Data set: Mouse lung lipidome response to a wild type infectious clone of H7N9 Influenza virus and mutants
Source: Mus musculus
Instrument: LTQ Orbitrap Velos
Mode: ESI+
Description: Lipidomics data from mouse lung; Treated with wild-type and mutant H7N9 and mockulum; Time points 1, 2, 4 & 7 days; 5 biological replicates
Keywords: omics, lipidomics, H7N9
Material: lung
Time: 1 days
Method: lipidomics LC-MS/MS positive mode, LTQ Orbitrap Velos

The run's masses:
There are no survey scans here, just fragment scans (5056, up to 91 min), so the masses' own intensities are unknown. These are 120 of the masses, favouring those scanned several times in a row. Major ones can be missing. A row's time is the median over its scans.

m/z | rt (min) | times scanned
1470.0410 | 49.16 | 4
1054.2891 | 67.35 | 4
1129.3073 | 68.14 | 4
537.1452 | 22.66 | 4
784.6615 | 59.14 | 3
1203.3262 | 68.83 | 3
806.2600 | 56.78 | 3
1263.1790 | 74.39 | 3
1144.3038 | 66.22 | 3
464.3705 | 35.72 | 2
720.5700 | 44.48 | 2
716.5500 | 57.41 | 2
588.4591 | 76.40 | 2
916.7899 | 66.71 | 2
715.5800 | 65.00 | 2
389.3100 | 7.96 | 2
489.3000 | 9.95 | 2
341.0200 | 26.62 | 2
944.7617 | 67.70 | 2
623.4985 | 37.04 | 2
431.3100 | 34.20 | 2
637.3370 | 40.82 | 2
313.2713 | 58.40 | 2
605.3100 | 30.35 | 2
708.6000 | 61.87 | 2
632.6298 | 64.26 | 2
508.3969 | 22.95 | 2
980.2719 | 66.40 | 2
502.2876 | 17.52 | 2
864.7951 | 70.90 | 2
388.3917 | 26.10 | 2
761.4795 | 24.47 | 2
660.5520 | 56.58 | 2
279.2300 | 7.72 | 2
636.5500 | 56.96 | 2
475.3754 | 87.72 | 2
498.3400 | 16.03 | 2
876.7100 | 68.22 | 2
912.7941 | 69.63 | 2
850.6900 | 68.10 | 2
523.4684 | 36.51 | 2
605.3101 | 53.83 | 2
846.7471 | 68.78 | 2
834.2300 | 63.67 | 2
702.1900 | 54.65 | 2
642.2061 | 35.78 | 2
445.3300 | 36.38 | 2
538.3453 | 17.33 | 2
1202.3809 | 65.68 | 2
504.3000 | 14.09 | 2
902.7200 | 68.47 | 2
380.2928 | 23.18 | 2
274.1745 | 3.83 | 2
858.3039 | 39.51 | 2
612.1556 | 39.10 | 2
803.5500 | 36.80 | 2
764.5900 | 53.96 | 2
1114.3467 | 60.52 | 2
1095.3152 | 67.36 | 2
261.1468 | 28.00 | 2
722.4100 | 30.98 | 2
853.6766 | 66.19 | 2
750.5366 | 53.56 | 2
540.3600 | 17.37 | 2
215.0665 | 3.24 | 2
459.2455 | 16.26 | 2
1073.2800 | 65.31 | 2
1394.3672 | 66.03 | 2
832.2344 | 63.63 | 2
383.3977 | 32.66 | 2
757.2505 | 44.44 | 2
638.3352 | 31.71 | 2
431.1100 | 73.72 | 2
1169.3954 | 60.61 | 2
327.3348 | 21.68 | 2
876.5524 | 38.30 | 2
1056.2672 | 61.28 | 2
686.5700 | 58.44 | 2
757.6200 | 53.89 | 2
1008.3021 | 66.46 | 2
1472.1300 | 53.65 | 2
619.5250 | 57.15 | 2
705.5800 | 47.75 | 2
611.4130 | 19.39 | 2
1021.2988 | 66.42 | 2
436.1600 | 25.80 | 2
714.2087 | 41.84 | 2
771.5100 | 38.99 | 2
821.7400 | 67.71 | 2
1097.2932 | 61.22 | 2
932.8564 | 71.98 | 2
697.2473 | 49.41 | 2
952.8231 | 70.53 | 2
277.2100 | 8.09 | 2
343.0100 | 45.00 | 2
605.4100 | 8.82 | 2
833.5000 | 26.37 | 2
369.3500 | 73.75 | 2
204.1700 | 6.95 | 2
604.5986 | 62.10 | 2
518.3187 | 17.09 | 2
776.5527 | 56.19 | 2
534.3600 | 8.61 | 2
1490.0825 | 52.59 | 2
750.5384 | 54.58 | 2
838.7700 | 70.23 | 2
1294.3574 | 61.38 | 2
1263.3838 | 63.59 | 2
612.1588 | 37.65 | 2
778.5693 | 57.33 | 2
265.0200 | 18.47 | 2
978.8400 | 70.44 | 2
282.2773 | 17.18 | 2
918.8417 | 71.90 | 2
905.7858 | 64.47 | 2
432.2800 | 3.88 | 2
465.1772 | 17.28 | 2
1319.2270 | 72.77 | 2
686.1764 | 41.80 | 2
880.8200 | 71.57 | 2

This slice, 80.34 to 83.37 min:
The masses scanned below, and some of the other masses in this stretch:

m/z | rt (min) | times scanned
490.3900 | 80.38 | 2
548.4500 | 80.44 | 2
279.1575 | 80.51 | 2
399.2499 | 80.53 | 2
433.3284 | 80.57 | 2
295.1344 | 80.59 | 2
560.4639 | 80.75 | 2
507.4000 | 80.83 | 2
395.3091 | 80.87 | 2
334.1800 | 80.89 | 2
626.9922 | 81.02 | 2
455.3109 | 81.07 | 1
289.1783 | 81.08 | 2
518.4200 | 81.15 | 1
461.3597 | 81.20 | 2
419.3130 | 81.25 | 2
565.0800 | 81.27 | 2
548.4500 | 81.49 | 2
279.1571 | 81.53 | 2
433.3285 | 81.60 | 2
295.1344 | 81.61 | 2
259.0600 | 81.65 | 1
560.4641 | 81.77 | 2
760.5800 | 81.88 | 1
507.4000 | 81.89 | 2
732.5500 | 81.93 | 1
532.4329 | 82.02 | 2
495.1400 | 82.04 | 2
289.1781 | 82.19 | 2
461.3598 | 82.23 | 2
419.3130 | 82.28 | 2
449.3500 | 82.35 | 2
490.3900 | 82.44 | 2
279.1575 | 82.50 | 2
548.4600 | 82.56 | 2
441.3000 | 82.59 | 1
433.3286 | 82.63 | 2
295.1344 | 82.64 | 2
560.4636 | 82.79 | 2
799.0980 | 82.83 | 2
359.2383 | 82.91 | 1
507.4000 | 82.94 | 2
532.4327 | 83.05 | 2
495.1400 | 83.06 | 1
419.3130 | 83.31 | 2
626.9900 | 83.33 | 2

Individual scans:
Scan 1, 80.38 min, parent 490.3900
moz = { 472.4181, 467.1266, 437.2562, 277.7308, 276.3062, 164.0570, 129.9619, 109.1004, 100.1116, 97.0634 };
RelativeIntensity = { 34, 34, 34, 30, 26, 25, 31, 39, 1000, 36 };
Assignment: Small ions: 100.1116 C6H14N+. Candidate ion formulas, none certain: C27H56NO4S+, score 0.12. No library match.

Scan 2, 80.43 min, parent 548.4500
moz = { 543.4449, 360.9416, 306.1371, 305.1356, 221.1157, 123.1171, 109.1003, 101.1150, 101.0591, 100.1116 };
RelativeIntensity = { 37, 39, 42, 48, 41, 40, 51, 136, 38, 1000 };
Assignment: Small ions: 109.1003 C8H13+, 100.1116 C6H14N+. Candidate ion formulas, none certain: C30H62NO7+, score 0.37. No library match.

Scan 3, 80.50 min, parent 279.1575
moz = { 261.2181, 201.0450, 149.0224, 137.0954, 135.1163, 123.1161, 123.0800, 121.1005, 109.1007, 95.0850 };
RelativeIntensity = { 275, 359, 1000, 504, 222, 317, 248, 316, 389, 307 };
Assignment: Ion C16H23O4+, likely [M+H]+ of C16H22O4; structure open. Class: Benzene and substituted derivatives.
Peak assignments: 149.0224 = C8H5O3+; 137.0954 = C9H13O+; 135.1163 = C10H15+; 123.1161 = C9H15+; 123.0800 = C8H11O+; 121.1005 = C9H13+; 109.1007 = C8H13+; 95.0850 = C7H11+

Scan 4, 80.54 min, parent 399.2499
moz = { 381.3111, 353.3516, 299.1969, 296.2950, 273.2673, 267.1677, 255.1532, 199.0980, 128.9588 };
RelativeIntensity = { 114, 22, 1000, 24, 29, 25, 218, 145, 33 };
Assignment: Likely Tri(butoxyethyl)phosphate, CCCCOCCOP(=O)(OCCOCCCC)OCCOCCCC (C18H39O7P, [M+H]+). This scan alone may not settle the call.
Peak assignments: 299.1969 = C13H32O5P+
Ranked candidates for C18H39O7P [M+H]+: Tri(butoxyethyl)phosphate, CCCCOCCOP(=O)(OCCOCCCC)OCCOCCCC: 71%; other: 29%

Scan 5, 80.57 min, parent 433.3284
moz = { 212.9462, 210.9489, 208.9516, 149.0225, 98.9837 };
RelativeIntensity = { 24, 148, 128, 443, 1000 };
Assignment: Ion formula probably C27H45O4+. This ion alone may not settle the call. Much of the strong signal is not assigned to this ion.

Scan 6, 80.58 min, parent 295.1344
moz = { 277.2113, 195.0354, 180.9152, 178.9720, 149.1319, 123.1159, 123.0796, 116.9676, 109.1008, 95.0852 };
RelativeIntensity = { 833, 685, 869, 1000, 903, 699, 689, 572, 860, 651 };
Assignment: Small ions: 149.1319 C11H17+, 123.1159 C9H15+, 109.1008 C8H13+, 95.0852 C7H11+. Formula: undetermined. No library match.

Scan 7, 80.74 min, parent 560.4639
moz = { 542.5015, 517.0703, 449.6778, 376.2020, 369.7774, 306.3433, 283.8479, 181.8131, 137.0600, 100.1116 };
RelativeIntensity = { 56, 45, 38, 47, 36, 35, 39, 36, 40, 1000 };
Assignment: Ion formula probably C35H62NO4+.
Peak assignments: 137.0600 = C8H9O2+; 100.1116 = C6H14N+

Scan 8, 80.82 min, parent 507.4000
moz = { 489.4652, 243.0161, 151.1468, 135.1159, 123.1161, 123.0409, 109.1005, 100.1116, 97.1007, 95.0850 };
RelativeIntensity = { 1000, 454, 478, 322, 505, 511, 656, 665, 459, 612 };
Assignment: Small ions: 151.1468 C11H19+, 135.1159 C10H15+, 123.1161 C9H15+, 109.1005 C8H13+, 100.1116 C6H14N+, 97.1007 C7H13+, 95.0850 C7H11+. Formula: undetermined. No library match.

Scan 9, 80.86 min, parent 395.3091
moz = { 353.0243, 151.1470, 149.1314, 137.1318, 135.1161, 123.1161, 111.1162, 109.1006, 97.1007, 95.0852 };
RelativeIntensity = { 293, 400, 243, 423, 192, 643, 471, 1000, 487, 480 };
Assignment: Small ions: 151.1470 C11H19+, 149.1314 C11H17+, 137.1318 C10H17+, 135.1161 C10H15+, 123.1161 C9H15+, 111.1162 C8H15+, 109.1006 C8H13+, 97.1007 C7H13+, 95.0852 C7H11+. Candidate ion formulas, none certain: C19H43N2O6+, score 0.08. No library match.

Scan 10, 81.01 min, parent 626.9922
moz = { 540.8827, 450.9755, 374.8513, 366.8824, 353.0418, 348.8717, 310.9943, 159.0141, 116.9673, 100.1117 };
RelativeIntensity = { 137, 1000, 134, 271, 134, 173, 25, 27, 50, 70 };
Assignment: Reads as inorganic or metal-containing ion.

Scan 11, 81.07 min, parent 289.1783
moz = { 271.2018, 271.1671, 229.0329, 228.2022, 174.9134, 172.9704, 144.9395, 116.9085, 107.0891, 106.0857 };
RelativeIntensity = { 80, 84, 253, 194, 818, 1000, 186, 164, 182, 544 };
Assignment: Ion formula probably C18H25O3+. The call may need more than this one scan. Much of the strong signal is not assigned to this ion.

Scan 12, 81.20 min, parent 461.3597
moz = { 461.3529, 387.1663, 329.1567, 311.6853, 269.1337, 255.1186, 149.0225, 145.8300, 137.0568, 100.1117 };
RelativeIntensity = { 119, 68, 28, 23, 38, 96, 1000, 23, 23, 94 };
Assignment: Ion formula probably C29H49O4+. This scan alone may not settle the call.
Peak assignments: 149.0225 = C8H5O3+

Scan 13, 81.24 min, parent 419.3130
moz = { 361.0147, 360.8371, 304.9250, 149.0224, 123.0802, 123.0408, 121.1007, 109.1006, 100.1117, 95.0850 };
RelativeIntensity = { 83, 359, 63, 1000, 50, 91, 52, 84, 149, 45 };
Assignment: Tentatively Diisononyl phthalate, CC(C)CCCCCCOC(=O)c1ccccc1C(=O)OCCCCCCC(C)C or a related isomer (C26H42O4, [M+H]+).
Peak assignments: 149.0224 = C8H5O3+; 123.0802 = C8H11O+; 121.1007 = C9H13+; 109.1006 = C8H13+; 95.0850 = C7H11+
Ranked candidates for C26H42O4 [M+H]+: Diisononyl phthalate, CC(C)CCCCCCOC(=O)c1ccccc1C(=O)OCCCCCCC(C)C: 50%; other: 50%

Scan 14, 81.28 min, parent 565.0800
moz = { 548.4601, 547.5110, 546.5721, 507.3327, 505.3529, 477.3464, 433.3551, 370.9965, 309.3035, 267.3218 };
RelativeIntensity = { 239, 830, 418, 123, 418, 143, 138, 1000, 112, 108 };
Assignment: Ion formula probably C16H27N2O16P2+.

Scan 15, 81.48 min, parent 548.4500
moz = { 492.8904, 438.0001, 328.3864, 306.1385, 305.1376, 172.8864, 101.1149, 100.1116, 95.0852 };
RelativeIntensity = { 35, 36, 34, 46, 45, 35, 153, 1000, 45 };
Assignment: Small ions: 100.1116 C6H14N+. Candidate ion formulas, none certain: C30H62NO7+, score 0.12. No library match.

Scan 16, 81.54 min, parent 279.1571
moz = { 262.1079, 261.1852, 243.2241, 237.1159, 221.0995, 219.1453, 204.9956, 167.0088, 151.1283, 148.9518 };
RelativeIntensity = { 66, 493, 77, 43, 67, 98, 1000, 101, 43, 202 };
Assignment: The ion is C16H23O4+. This scan alone may not settle the call. Much of the strong signal is not assigned to this ion.

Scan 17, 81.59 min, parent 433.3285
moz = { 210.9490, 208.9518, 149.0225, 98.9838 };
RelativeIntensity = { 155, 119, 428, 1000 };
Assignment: Ion formula probably C27H45O4+. Much of the strong signal is not assigned to this ion.

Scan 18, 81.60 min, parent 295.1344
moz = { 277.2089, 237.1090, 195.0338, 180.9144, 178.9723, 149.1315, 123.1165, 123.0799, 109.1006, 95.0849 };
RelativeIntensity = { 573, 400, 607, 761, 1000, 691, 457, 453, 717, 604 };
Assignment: Small ions: 149.1315 C11H17+, 123.1165 C9H15+, 123.0799 C8H11O+, 109.1006 C8H13+, 95.0849 C7H11+. Formula: undetermined. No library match.

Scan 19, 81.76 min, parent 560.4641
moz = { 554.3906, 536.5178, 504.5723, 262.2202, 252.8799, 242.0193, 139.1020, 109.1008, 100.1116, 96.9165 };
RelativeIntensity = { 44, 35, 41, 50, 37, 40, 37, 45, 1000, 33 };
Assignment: Ion formula probably C35H62NO4+.
Peak assignments: 109.1008 = C8H13+; 100.1116 = C6H14N+

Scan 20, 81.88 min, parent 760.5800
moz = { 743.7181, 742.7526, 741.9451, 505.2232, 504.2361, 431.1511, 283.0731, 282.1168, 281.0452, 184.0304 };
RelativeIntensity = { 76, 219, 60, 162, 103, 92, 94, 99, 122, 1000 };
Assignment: The ion is C42H83NO8P+. Class: Glycerophospholipids.

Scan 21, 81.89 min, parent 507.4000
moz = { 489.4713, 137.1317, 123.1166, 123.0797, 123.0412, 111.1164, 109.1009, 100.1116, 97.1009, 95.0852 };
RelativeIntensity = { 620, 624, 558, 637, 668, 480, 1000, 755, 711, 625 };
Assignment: Ion formula probably C31H55O5+.

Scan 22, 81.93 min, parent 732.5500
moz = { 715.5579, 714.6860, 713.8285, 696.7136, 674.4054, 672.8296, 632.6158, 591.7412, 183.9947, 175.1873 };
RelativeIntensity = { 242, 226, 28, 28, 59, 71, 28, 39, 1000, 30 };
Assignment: Ion formula probably C40H79NO8P+. Class: Glycerophospholipids.

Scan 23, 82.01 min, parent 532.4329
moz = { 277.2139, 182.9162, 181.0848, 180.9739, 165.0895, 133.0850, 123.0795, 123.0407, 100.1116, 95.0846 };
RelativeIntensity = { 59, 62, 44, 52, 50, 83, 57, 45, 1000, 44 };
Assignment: Ion formula probably C33H58NO4+.
Peak assignments: 277.2139 = C18H29O2+; 181.0848 = C10H13O3+; 165.0895 = C10H13O2+; 123.0795 = C8H11O+; 100.1116 = C6H14N+; 95.0846 = C7H11+
Ranked candidates for C33H57NO4 [M+H]+: CCCCCCCCCCCCCC(CCN1CCC(C)CC1)C(=O)Cc1c(OC)cc(OC)cc1OC: 17%; other: 83%

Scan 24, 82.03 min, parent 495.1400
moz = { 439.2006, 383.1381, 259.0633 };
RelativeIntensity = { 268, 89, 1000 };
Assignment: Candidate ion formulas, none certain: C22H27N2O9S+, score 0.14. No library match.

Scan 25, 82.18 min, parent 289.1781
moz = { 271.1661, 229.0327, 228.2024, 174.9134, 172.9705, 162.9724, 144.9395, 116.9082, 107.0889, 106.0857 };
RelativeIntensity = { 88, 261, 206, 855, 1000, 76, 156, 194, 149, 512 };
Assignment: The ion is C18H25O3+. This scan alone may not settle the call. Much of the strong signal is not assigned to this ion.

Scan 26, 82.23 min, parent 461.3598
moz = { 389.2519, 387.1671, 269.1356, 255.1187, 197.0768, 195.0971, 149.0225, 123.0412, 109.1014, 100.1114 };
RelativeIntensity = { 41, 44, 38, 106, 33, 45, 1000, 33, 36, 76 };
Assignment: Small ions: 100.1114 C6H14N+. Candidate ion formulas, none certain: C29H49O4+, score 0.17. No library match.

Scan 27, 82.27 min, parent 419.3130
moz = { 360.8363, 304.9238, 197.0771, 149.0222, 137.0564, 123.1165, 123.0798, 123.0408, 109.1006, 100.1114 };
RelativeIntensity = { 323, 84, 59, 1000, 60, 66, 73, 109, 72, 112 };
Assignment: Tentatively Diisononyl phthalate, CC(C)CCCCCCOC(=O)c1ccccc1C(=O)OCCCCCCC(C)C or a related isomer (C26H42O4, [M+H]+).
Peak assignments: 149.0222 = C8H5O3+; 123.1165 = C9H15+; 123.0798 = C8H11O+; 109.1006 = C8H13+
Ranked candidates for C26H42O4 [M+H]+: Diisononyl phthalate, CC(C)CCCCCCOC(=O)c1ccccc1C(=O)OCCCCCCC(C)C: 50%; other: 50%

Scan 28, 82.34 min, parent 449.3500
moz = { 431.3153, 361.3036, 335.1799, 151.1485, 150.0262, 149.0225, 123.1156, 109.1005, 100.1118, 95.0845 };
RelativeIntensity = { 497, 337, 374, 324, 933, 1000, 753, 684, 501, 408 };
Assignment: Small ions: 123.1156 C9H15+, 109.1005 C8H13+, 100.1118 C6H14N+, 95.0845 C7H11+. Formula: undetermined. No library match.

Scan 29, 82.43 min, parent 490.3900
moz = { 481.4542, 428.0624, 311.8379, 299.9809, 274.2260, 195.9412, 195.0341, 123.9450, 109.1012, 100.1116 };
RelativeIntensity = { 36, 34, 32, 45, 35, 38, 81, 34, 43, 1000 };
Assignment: Small ions: 100.1116 C6H14N+. Candidate ion formulas, none certain: C27H56NO4S+, score 0.09. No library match.

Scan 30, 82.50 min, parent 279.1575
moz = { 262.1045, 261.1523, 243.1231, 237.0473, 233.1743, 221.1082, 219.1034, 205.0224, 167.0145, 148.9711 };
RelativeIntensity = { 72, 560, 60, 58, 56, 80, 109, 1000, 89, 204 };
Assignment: The ion is C16H23O4+. This scan alone may not settle the call. Much of the strong signal is not assigned to this ion.

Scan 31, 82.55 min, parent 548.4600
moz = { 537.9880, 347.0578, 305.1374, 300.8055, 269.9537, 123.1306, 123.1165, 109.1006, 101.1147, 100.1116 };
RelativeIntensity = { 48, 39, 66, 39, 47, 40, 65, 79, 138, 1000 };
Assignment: Small ions: 123.1165 C9H15+, 109.1006 C8H13+, 100.1116 C6H14N+. Formula: undetermined. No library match.

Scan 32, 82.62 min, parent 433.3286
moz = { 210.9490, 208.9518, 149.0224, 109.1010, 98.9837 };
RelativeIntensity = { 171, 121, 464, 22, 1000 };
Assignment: Ion formula probably C27H45O4+. Much of the strong signal is not assigned to this ion.

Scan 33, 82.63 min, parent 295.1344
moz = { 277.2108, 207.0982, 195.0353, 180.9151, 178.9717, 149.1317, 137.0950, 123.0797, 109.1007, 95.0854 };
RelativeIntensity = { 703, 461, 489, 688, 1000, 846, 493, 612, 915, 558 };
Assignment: Small ions: 149.1317 C11H17+, 123.0797 C8H11O+, 109.1007 C8H13+, 95.0854 C7H11+. Formula: undetermined. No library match.

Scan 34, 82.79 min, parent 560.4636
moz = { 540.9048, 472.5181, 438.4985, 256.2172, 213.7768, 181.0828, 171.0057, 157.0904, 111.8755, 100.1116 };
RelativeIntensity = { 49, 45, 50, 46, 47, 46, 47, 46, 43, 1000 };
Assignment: Ion formula probably C35H62NO4+.
Peak assignments: 100.1116 = C6H14N+

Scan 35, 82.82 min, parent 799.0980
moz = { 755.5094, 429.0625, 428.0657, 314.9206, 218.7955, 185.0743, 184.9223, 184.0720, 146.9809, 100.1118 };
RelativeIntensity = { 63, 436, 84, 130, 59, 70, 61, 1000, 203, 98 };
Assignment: Small ions: 100.1118 C6H14N+. Formula: undetermined. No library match.

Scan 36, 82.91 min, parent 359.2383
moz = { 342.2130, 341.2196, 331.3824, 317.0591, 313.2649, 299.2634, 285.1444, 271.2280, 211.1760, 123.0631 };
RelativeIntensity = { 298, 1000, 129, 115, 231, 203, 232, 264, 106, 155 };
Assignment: Losses from the precursor: NH3 to 342.2130. Formula: undetermined. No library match.

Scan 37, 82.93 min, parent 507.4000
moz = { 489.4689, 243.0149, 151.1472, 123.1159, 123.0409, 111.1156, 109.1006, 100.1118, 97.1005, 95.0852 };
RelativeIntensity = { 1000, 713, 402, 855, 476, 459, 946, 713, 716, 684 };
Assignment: Small ions: 151.1472 C11H19+, 123.1159 C9H15+, 111.1156 C8H15+, 109.1006 C8H13+, 100.1118 C6H14N+, 97.1005 C7H13+, 95.0852 C7H11+. Formula: undetermined. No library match.

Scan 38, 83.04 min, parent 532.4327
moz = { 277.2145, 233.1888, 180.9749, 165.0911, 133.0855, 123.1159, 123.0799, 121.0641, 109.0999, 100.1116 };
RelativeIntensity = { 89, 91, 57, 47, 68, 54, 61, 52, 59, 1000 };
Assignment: Ion formula probably C33H58NO4+. This scan alone may not settle the call.
Peak assignments: 277.2145 = C18H29O2+; 233.1888 = C16H25O+; 165.0911 = C10H13O2+; 123.1159 = C9H15+; 123.0799 = C8H11O+; 121.0641 = C8H9O+; 109.0999 = C8H13+; 100.1116 = C6H14N+

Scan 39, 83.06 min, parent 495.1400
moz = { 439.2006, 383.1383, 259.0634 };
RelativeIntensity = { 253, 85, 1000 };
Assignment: Candidate ion formulas, none certain: C22H27N2O9S+, score 0.21. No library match.

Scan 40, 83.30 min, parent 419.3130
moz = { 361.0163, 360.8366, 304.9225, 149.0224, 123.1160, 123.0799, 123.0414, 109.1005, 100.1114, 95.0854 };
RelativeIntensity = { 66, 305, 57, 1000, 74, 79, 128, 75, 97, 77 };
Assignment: Tentatively Diisononyl phthalate, CC(C)CCCCCCOC(=O)c1ccccc1C(=O)OCCCCCCC(C)C or a related isomer (C26H42O4, [M+H]+).
Peak assignments: 149.0224 = C8H5O3+; 123.1160 = C9H15+; 123.0799 = C8H11O+; 109.1005 = C8H13+; 95.0854 = C7H11+
Ranked candidates for C26H42O4 [M+H]+: Diisononyl phthalate, CC(C)CCCCCCOC(=O)c1ccccc1C(=O)OCCCCCCC(C)C: 50%; other: 50%

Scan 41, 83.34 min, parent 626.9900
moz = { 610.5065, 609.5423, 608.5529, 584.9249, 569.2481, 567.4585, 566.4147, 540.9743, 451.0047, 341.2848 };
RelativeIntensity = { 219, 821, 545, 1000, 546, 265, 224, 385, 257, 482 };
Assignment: Reads as inorganic or metal-containing ion. This scan alone may not settle the call.

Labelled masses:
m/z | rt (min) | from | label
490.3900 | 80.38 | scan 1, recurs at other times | unknown (perhaps background, or a peak's tail)
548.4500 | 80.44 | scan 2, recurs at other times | unknown (perhaps background, or a peak's tail)
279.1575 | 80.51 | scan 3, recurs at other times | probably C16H22O4 [M+H]+ (perhaps background, or a peak's tail)
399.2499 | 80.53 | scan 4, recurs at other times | likely Tri(butoxyethyl)phosphate, C18H39O7P [M+H]+, usually a lab contaminant (perhaps background, or a peak's tail)
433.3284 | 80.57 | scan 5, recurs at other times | tentatively C27H45O4+ (the spectrum may be mixed) (perhaps background, or a peak's tail)
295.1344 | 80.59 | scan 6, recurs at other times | unknown (perhaps background, or a peak's tail)
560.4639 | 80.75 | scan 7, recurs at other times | tentatively C35H62NO4+ (perhaps background, or a peak's tail)
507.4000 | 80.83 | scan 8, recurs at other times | unknown (perhaps background, or a peak's tail)
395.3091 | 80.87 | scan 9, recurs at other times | unknown (perhaps background, or a peak's tail)
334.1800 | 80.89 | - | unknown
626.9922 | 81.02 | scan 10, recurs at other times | probably an inorganic or metal-containing ion (perhaps background, or a peak's tail)
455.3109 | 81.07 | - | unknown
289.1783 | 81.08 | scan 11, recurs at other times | tentatively C18H25O3+ (the spectrum may be mixed) (perhaps background, or a peak's tail)
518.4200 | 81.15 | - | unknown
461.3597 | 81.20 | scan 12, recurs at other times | tentatively C29H49O4+ (perhaps background, or a peak's tail)
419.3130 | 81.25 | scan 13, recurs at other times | tentatively Diisononyl phthalate or an isomer, C26H42O4 [M+H]+, usually a lab contaminant (perhaps background, or a peak's tail)
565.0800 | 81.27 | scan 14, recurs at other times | tentatively C16H27N2O16P2+ (perhaps background, or a peak's tail)
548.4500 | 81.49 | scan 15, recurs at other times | unknown (perhaps background, or a peak's tail)
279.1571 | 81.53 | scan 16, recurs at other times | probably C16H23O4+ (the spectrum may be mixed) (perhaps background, or a peak's tail)
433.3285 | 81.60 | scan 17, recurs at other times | tentatively C27H45O4+ (the spectrum may be mixed) (perhaps background, or a peak's tail)
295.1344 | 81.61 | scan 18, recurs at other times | unknown (perhaps background, or a peak's tail)
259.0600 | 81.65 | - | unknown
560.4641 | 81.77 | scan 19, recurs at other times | tentatively C35H62NO4+ (perhaps background, or a peak's tail)
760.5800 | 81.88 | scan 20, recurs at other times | C42H83NO8P+ (perhaps background, or a peak's tail)
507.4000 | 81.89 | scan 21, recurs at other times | tentatively C31H55O5+ (perhaps background, or a peak's tail)
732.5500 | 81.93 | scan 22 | tentatively C40H79NO8P+
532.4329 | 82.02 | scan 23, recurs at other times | tentatively C33H58NO4+ (perhaps background, or a peak's tail)
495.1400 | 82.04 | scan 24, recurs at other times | unknown (perhaps background, or a peak's tail)
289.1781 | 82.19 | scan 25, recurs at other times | probably C18H25O3+ (the spectrum may be mixed) (perhaps background, or a peak's tail)
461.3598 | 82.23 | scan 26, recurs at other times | unknown (perhaps background, or a peak's tail)
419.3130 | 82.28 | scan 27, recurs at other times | tentatively Diisononyl phthalate or an isomer, C26H42O4 [M+H]+, usually a lab contaminant (perhaps background, or a peak's tail)
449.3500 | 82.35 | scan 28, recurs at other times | unknown (perhaps background, or a peak's tail)
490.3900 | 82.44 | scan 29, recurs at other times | unknown (perhaps background, or a peak's tail)
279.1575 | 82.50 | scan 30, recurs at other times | probably C16H23O4+ (the spectrum may be mixed) (perhaps background, or a peak's tail)
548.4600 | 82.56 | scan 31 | unknown
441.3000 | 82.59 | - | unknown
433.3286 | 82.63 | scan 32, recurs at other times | tentatively C27H45O4+ (the spectrum may be mixed) (perhaps background, or a peak's tail)
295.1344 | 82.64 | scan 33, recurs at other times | unknown (perhaps background, or a peak's tail)
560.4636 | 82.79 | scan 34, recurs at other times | tentatively C35H62NO4+ (perhaps background, or a peak's tail)
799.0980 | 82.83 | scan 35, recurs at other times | unknown (perhaps background, or a peak's tail)
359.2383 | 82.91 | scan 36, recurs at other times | unknown (perhaps background, or a peak's tail)
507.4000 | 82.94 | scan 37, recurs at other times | unknown (perhaps background, or a peak's tail)
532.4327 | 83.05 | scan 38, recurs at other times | tentatively C33H58NO4+ (perhaps background, or a peak's tail)
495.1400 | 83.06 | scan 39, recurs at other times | unknown (perhaps background, or a peak's tail)
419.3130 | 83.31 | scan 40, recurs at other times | tentatively Diisononyl phthalate or an isomer, C26H42O4 [M+H]+, usually a lab contaminant (perhaps background, or a peak's tail)
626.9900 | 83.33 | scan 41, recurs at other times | probably an inorganic or metal-containing ion (perhaps background, or a peak's tail)